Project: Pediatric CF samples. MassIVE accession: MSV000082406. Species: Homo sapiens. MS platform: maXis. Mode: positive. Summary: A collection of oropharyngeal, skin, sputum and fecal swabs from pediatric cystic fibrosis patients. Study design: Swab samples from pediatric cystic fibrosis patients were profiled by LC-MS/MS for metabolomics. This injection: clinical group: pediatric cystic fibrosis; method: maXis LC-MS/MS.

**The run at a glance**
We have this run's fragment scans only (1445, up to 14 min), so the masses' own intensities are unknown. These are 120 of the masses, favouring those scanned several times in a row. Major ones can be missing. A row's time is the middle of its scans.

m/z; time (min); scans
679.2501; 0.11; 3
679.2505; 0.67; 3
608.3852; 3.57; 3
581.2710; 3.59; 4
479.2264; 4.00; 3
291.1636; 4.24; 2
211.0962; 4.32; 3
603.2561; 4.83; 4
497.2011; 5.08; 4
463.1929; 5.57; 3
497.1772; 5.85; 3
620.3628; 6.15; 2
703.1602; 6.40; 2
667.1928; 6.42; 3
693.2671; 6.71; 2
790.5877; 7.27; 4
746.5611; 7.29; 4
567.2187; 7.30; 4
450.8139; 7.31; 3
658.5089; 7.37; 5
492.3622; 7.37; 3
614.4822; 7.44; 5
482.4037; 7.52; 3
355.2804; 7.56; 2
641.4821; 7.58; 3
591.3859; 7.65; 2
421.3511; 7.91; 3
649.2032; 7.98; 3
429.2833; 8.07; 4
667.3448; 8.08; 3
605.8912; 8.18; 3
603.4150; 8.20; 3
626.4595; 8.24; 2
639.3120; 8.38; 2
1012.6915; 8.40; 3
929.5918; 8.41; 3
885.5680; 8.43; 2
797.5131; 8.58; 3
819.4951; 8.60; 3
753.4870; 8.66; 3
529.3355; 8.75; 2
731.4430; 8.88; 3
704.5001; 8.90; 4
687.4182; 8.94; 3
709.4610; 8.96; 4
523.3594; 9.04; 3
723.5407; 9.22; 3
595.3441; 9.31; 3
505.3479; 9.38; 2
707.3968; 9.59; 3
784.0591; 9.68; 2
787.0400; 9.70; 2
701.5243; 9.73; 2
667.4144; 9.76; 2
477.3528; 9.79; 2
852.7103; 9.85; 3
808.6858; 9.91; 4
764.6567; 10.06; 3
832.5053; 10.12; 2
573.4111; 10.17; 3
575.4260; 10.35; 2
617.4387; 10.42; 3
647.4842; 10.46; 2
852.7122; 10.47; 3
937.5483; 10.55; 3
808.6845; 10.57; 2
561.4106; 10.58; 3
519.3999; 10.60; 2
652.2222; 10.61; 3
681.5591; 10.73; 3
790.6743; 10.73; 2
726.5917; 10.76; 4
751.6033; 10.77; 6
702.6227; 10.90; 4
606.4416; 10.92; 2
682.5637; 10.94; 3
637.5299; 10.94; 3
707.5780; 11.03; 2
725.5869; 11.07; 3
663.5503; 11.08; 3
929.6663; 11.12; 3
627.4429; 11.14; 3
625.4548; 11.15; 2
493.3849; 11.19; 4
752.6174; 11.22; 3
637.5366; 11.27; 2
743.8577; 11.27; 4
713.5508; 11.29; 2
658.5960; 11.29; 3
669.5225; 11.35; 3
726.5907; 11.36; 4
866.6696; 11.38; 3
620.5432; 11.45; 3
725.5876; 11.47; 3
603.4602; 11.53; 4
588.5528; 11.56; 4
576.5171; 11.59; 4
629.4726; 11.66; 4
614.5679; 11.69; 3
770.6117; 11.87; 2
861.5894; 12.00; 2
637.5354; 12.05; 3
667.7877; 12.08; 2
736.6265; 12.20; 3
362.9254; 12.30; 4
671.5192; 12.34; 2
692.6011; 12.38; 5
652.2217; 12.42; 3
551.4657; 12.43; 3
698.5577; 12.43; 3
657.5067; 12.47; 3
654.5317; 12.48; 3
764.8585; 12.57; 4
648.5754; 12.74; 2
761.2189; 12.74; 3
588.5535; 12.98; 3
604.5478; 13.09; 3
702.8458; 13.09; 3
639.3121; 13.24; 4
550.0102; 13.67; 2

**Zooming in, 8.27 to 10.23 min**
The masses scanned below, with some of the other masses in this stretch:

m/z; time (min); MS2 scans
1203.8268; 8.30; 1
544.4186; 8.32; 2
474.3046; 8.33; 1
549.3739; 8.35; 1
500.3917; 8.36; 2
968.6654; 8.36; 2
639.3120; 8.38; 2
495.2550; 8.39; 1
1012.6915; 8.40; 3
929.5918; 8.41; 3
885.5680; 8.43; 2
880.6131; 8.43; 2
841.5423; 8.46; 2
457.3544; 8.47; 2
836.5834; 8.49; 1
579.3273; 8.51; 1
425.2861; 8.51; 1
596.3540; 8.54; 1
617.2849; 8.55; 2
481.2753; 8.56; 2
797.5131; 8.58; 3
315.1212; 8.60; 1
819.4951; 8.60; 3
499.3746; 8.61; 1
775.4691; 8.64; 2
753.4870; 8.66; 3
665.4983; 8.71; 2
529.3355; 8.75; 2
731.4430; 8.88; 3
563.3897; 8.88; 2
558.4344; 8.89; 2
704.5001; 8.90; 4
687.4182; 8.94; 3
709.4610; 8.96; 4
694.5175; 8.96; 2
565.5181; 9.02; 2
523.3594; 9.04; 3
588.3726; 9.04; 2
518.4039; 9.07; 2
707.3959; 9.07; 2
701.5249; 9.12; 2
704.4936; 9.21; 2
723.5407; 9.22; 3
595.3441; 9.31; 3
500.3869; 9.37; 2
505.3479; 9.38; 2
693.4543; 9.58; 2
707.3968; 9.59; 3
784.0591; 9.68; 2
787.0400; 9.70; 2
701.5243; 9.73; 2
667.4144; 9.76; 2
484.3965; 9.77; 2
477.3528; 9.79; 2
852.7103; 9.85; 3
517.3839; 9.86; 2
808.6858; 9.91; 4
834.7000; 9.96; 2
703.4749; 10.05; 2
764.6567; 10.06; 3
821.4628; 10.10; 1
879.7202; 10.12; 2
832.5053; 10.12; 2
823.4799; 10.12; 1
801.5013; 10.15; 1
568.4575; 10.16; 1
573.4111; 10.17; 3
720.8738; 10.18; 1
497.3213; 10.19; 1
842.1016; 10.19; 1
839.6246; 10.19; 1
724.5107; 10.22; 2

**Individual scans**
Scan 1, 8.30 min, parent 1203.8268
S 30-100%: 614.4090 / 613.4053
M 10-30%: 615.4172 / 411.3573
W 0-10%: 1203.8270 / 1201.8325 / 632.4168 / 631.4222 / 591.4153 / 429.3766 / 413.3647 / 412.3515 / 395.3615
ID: Ion formula probably C70H116NaO14+. A better scan would help confirm this. Much of the strong signal is not assigned to this ion.

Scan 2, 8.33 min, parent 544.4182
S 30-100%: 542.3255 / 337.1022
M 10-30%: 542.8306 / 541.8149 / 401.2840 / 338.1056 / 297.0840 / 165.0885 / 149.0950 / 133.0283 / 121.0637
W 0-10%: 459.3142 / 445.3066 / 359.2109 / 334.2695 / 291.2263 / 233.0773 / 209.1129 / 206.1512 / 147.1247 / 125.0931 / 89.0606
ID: Ion formula probably C30H58NO7+. Much of the strong signal is not assigned to this ion.

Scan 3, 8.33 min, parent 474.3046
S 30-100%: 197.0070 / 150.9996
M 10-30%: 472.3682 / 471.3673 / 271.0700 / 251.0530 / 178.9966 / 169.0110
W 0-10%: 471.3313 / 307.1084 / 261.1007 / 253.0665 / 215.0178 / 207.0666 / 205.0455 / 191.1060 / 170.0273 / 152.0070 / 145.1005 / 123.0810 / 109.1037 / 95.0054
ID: Ion formula probably C24H44NO8+. Estimated probability 0.88.
Assigned peaks: 123.0810 C8H11O+; 145.1005 C11H13+; 191.1060 C12H15O2+; 197.0070 C8H5O6+; 215.0178 C8H7O7+; 251.0530 C12H11O6+

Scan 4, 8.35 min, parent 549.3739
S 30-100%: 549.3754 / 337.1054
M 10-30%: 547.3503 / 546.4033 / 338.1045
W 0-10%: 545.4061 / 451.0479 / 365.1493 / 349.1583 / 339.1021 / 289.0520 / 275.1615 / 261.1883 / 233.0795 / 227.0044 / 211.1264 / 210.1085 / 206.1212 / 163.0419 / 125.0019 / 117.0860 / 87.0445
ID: Ion formula probably C30H54NaO7+. Another ion of the same compound would help confirm this.

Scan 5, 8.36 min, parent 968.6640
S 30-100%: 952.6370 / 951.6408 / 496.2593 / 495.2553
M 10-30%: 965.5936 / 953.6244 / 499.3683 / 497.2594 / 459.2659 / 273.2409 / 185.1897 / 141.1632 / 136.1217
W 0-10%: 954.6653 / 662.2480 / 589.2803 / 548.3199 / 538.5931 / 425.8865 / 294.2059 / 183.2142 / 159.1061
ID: Neutral losses: NH3 to 951.6408. By mass alone: 141.1632 C10H21+. Formula: undetermined. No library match.

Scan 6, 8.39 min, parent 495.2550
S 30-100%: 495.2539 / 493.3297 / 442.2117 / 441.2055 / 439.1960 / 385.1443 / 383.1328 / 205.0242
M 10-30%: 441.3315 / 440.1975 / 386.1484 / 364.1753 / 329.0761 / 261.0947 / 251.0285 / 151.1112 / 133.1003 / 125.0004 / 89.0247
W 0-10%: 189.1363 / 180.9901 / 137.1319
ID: By mass alone: 137.1319 C10H17+, 133.1003 C10H13+. Formula: undetermined. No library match.

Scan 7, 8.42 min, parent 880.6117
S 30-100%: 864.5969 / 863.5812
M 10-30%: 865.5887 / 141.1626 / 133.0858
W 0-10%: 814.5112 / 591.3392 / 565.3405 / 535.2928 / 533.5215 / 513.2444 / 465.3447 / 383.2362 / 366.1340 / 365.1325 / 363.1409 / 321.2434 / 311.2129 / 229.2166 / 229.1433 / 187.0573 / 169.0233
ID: By mass alone: 169.0233 C6H5N2O4+, 141.1626 C10H21+, 133.0858 C6H13O3+. Formula: undetermined. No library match.

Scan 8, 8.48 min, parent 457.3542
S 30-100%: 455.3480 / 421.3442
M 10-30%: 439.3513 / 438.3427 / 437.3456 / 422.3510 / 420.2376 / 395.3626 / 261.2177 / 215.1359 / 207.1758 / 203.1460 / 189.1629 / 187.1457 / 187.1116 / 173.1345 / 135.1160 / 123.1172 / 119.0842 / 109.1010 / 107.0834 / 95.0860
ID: By mass alone: 135.1160 C10H15+, 123.1172 C9H15+, 109.1010 C8H13+, 95.0860 C7H11+. Formula: undetermined. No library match.

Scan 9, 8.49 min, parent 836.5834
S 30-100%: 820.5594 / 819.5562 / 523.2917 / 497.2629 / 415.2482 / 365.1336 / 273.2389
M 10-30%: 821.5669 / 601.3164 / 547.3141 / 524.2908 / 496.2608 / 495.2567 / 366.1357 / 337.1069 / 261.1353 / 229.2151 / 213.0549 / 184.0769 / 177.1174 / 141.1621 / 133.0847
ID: Neutral losses: NH3 to 819.5562. Formula: undetermined. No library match.

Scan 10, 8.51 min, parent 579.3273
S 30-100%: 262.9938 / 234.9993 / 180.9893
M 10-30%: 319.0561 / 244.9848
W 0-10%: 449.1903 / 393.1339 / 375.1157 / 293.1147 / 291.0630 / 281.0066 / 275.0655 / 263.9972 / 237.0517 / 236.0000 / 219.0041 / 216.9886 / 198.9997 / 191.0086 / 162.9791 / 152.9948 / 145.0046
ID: Ion formula probably C28H52O10P+. Estimated probability 0.67.
Assigned peaks: 152.9948 C3H6O5P+; 162.9791 C4H4O5P+; 180.9893 C4H6O6P+; 198.9997 C4H8O7P+; 216.9886 C7H6O6P+; 219.0041 C7H8O6P+; 234.9993 C7H8O7P+; 237.0517 C8H14O6P+; 244.9848 C8H6O7P+; 262.9938 C8H8O8P+; 449.1903 C20H34O9P+

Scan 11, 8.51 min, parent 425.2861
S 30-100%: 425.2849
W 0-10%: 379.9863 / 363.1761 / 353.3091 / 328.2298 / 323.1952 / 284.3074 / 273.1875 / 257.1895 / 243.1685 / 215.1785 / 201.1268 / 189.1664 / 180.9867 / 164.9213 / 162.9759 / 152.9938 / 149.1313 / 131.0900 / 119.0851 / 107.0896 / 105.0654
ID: By mass alone: 149.1313 C11H17+, 119.0851 C9H11+, 105.0654 C3H9N2O2+. Formula: undetermined. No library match.

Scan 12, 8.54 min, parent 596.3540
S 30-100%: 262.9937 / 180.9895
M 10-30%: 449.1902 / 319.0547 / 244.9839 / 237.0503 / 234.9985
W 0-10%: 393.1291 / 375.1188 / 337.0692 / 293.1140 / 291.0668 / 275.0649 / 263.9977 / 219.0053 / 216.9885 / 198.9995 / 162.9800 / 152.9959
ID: Ion formula probably C28H55NO10P+. Estimated probability 0.64.
Assigned peaks: 180.9895 C4H6O6P+; 198.9995 C4H8O7P+; 216.9885 C7H6O6P+; 219.0053 C7H8O6P+; 234.9985 C7H8O7P+; 237.0503 C8H14O6P+; 244.9839 C8H6O7P+; 262.9937 C8H8O8P+; 293.1140 C12H22O6P+

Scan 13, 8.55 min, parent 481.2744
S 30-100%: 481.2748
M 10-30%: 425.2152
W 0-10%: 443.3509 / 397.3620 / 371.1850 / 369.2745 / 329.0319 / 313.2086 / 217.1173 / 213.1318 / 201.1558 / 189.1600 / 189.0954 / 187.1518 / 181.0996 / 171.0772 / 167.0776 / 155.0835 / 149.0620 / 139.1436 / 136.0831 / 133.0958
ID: Ion formula probably C24H42NaO8+. Another ion of the same compound would help confirm this.

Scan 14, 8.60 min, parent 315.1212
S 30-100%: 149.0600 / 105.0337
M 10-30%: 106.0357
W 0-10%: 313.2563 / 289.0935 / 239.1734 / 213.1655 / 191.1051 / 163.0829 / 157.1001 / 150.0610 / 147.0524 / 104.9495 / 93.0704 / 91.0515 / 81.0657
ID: [M+H]+ of C18H18O5; best candidate, uncertain: Diethylene glycol dibenzoate, O=C(OCCOCCOC(=O)c1ccccc1)c1ccccc1. Estimated probability 0.68. Class: Benzene and substituted derivatives. A better scan would help confirm this.
Assigned peaks: 93.0704 C7H9+; 105.0337 C7H5O+; 149.0600 C9H9O2+; 157.1001 C12H13+
Ranked candidates for C18H18O5 [M+H]+: 0.68 Diethylene glycol dibenzoate, O=C(OCCOCCOC(=O)c1ccccc1)c1ccccc1; 0.32 none of these

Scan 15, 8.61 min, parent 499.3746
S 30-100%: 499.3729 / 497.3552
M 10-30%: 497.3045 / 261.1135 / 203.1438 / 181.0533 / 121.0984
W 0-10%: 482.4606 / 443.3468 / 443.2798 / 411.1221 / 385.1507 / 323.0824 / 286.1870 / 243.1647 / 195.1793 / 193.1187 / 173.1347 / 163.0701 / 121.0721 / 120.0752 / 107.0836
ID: Ion formula probably C30H52NaO4+.

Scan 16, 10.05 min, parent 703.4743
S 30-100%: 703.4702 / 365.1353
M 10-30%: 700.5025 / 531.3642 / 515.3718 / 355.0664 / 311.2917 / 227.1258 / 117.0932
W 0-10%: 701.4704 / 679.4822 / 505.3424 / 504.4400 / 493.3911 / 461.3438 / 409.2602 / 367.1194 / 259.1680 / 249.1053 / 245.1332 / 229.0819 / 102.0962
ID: Formula: undetermined. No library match.

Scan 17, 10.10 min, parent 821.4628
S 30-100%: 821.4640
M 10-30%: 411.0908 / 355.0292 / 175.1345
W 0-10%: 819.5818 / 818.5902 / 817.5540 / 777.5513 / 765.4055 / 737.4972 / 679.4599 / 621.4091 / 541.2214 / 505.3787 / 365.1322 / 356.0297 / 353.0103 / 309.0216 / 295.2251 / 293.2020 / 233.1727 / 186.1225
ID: Ion formula probably C42H70NaO14+. A better scan would help confirm this. Estimated probability 0.79.
Assigned peaks: 295.2251 C18H31O3+; 353.0103 C12H10NaO11+; 355.0292 C14H11O11+; 365.1322 C29H17+; 411.0908 C18H19O11+; 541.2214 C24H38NaO12+; 621.4091 C37H58NaO6+; 821.4640 precursor

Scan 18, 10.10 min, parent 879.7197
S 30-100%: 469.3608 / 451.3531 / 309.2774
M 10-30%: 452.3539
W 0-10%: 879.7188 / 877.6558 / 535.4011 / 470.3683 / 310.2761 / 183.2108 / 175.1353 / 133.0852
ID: Ion formula probably C58H96NaO4+. Estimated probability 0.88.
Assigned peaks: 183.2108 C13H27+; 309.2774 C20H37O2+; 451.3531 C29H48NaO2+; 879.7188 precursor

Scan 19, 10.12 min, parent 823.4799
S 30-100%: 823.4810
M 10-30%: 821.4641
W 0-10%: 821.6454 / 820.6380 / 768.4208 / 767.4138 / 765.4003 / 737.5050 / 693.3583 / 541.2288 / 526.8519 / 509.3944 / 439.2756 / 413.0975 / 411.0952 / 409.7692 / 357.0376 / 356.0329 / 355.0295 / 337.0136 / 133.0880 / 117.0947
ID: Ion formula probably C42H72NaO14+. A better scan would help confirm this.

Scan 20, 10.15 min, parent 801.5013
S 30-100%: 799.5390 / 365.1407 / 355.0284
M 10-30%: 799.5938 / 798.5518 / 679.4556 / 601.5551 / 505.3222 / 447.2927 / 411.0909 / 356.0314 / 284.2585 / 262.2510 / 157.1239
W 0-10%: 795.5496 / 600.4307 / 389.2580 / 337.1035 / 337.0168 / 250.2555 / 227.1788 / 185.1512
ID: Ion formula probably C42H73O14+. Another ion of the same compound would help confirm this.

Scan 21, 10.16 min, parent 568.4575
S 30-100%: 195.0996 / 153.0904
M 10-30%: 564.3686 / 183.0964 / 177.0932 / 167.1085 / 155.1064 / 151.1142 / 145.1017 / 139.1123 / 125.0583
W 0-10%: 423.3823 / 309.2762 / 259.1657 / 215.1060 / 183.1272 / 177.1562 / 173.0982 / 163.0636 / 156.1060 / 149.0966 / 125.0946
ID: Composition C33H62NO6+; not identified further. A better scan would help confirm this.

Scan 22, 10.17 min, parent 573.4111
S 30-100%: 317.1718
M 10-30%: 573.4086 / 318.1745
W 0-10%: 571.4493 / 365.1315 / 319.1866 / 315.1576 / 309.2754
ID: Ion C33H58NaO6+, likely [M+Na]+ of C33H58O6; structure open. Estimated probability 0.75.
Assigned peaks: 309.2754 C18H38NaO2+; 317.1718 C17H26NaO4+; 319.1866 C17H28NaO4+; 573.4086 precursor

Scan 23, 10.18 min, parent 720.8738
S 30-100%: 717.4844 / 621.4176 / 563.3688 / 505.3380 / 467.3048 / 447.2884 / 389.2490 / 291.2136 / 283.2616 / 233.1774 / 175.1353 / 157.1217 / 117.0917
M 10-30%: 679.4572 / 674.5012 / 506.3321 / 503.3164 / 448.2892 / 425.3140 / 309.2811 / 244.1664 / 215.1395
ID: Formula: undetermined. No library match.

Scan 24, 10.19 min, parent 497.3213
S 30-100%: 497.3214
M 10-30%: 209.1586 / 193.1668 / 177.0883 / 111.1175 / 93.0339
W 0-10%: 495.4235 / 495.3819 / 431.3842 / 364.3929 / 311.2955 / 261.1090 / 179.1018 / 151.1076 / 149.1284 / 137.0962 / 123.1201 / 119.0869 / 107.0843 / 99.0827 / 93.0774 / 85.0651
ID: Ion formula probably C29H46NaO5+. Another ion of the same compound would help confirm this.

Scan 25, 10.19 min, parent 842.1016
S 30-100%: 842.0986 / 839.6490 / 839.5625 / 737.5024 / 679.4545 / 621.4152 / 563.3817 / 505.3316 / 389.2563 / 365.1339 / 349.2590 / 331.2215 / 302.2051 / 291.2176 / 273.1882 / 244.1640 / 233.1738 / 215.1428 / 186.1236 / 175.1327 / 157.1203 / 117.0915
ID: By mass alone: 117.0915 C6H13O2+. Formula: undetermined. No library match.

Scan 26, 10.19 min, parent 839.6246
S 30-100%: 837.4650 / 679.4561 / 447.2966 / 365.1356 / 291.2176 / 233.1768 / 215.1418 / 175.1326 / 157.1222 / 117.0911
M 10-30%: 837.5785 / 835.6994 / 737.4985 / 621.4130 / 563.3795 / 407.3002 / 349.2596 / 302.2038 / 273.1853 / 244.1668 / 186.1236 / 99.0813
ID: By mass alone: 157.1222 C9H17O2+, 117.0911 C6H13O2+. Formula: undetermined. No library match.

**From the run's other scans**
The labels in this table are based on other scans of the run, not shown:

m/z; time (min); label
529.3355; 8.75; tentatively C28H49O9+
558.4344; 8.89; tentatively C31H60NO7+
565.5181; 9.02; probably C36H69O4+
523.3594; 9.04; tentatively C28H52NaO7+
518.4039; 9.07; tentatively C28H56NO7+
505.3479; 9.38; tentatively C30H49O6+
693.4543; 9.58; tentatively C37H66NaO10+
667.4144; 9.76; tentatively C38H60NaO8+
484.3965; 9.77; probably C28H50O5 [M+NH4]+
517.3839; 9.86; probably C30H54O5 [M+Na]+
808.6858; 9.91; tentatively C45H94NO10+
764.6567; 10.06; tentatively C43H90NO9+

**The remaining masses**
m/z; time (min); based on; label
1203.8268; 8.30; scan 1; tentatively C70H116NaO14+ (the spectrum may be mixed)
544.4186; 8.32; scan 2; tentatively C30H58NO7+ (the spectrum may be mixed)
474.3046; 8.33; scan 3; tentatively C24H44NO8+
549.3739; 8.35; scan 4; tentatively C30H54NaO7+
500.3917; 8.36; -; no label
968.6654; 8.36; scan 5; no label
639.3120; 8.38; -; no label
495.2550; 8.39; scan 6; no label
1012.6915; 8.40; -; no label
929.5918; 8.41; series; probably a PEG-type polymer or detergent, one of a series with steps of C2H4O
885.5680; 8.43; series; probably a PEG-type polymer or detergent, one of a series with steps of C2H4O
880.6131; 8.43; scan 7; no label
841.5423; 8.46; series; probably a PEG-type polymer or detergent, one of a series with steps of C2H4O
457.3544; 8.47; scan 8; no label
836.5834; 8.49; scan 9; no label
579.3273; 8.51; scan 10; tentatively C28H52O10P+
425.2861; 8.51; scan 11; no label
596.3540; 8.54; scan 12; tentatively C28H55NO10P+
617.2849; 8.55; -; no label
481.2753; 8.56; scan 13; tentatively C24H42NaO8+
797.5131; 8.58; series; probably a PEG-type polymer or detergent, one of a series with steps of C2H4O
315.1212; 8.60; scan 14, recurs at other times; tentatively Diethylene glycol dibenzoate, C18H18O5 [M+H]+, usually a lab contaminant (perhaps background, or a peak's tail)
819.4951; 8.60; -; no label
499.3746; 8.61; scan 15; tentatively C30H52NaO4+
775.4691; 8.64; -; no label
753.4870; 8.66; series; probably a PEG-type polymer or detergent, one of a series with steps of C2H4O
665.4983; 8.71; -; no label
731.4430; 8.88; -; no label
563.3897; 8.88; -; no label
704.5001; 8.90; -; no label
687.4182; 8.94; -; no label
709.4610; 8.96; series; probably a PEG-type polymer or detergent, one of a series with steps of C2H4O
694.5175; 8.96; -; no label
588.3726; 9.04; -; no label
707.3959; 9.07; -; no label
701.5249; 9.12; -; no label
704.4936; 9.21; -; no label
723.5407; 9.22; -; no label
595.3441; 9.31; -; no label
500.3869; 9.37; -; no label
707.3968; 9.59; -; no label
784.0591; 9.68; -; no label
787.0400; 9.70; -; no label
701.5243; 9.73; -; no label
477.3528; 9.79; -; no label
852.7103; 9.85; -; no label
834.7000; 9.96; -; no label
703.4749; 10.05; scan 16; no label
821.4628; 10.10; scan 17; tentatively C42H70NaO14+
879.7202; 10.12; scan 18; tentatively C58H96NaO4+
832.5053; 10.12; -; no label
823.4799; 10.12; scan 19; tentatively C42H72NaO14+
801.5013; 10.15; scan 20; tentatively C42H73O14+
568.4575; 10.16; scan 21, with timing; probably [M+NH4]+ of the molecule that gives 573.4111 (C33H58O6)
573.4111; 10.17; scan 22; probably C33H58O6 [M+Na]+
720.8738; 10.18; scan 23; no label
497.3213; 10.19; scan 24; tentatively C29H46NaO5+
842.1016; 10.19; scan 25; no label
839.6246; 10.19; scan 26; no label
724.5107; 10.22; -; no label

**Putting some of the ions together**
- At 10.17 min, 2 masses probably come from one molecule, C33H58O6: 573.4111 [M+Na]+ and 568.4575 [M+NH4]+.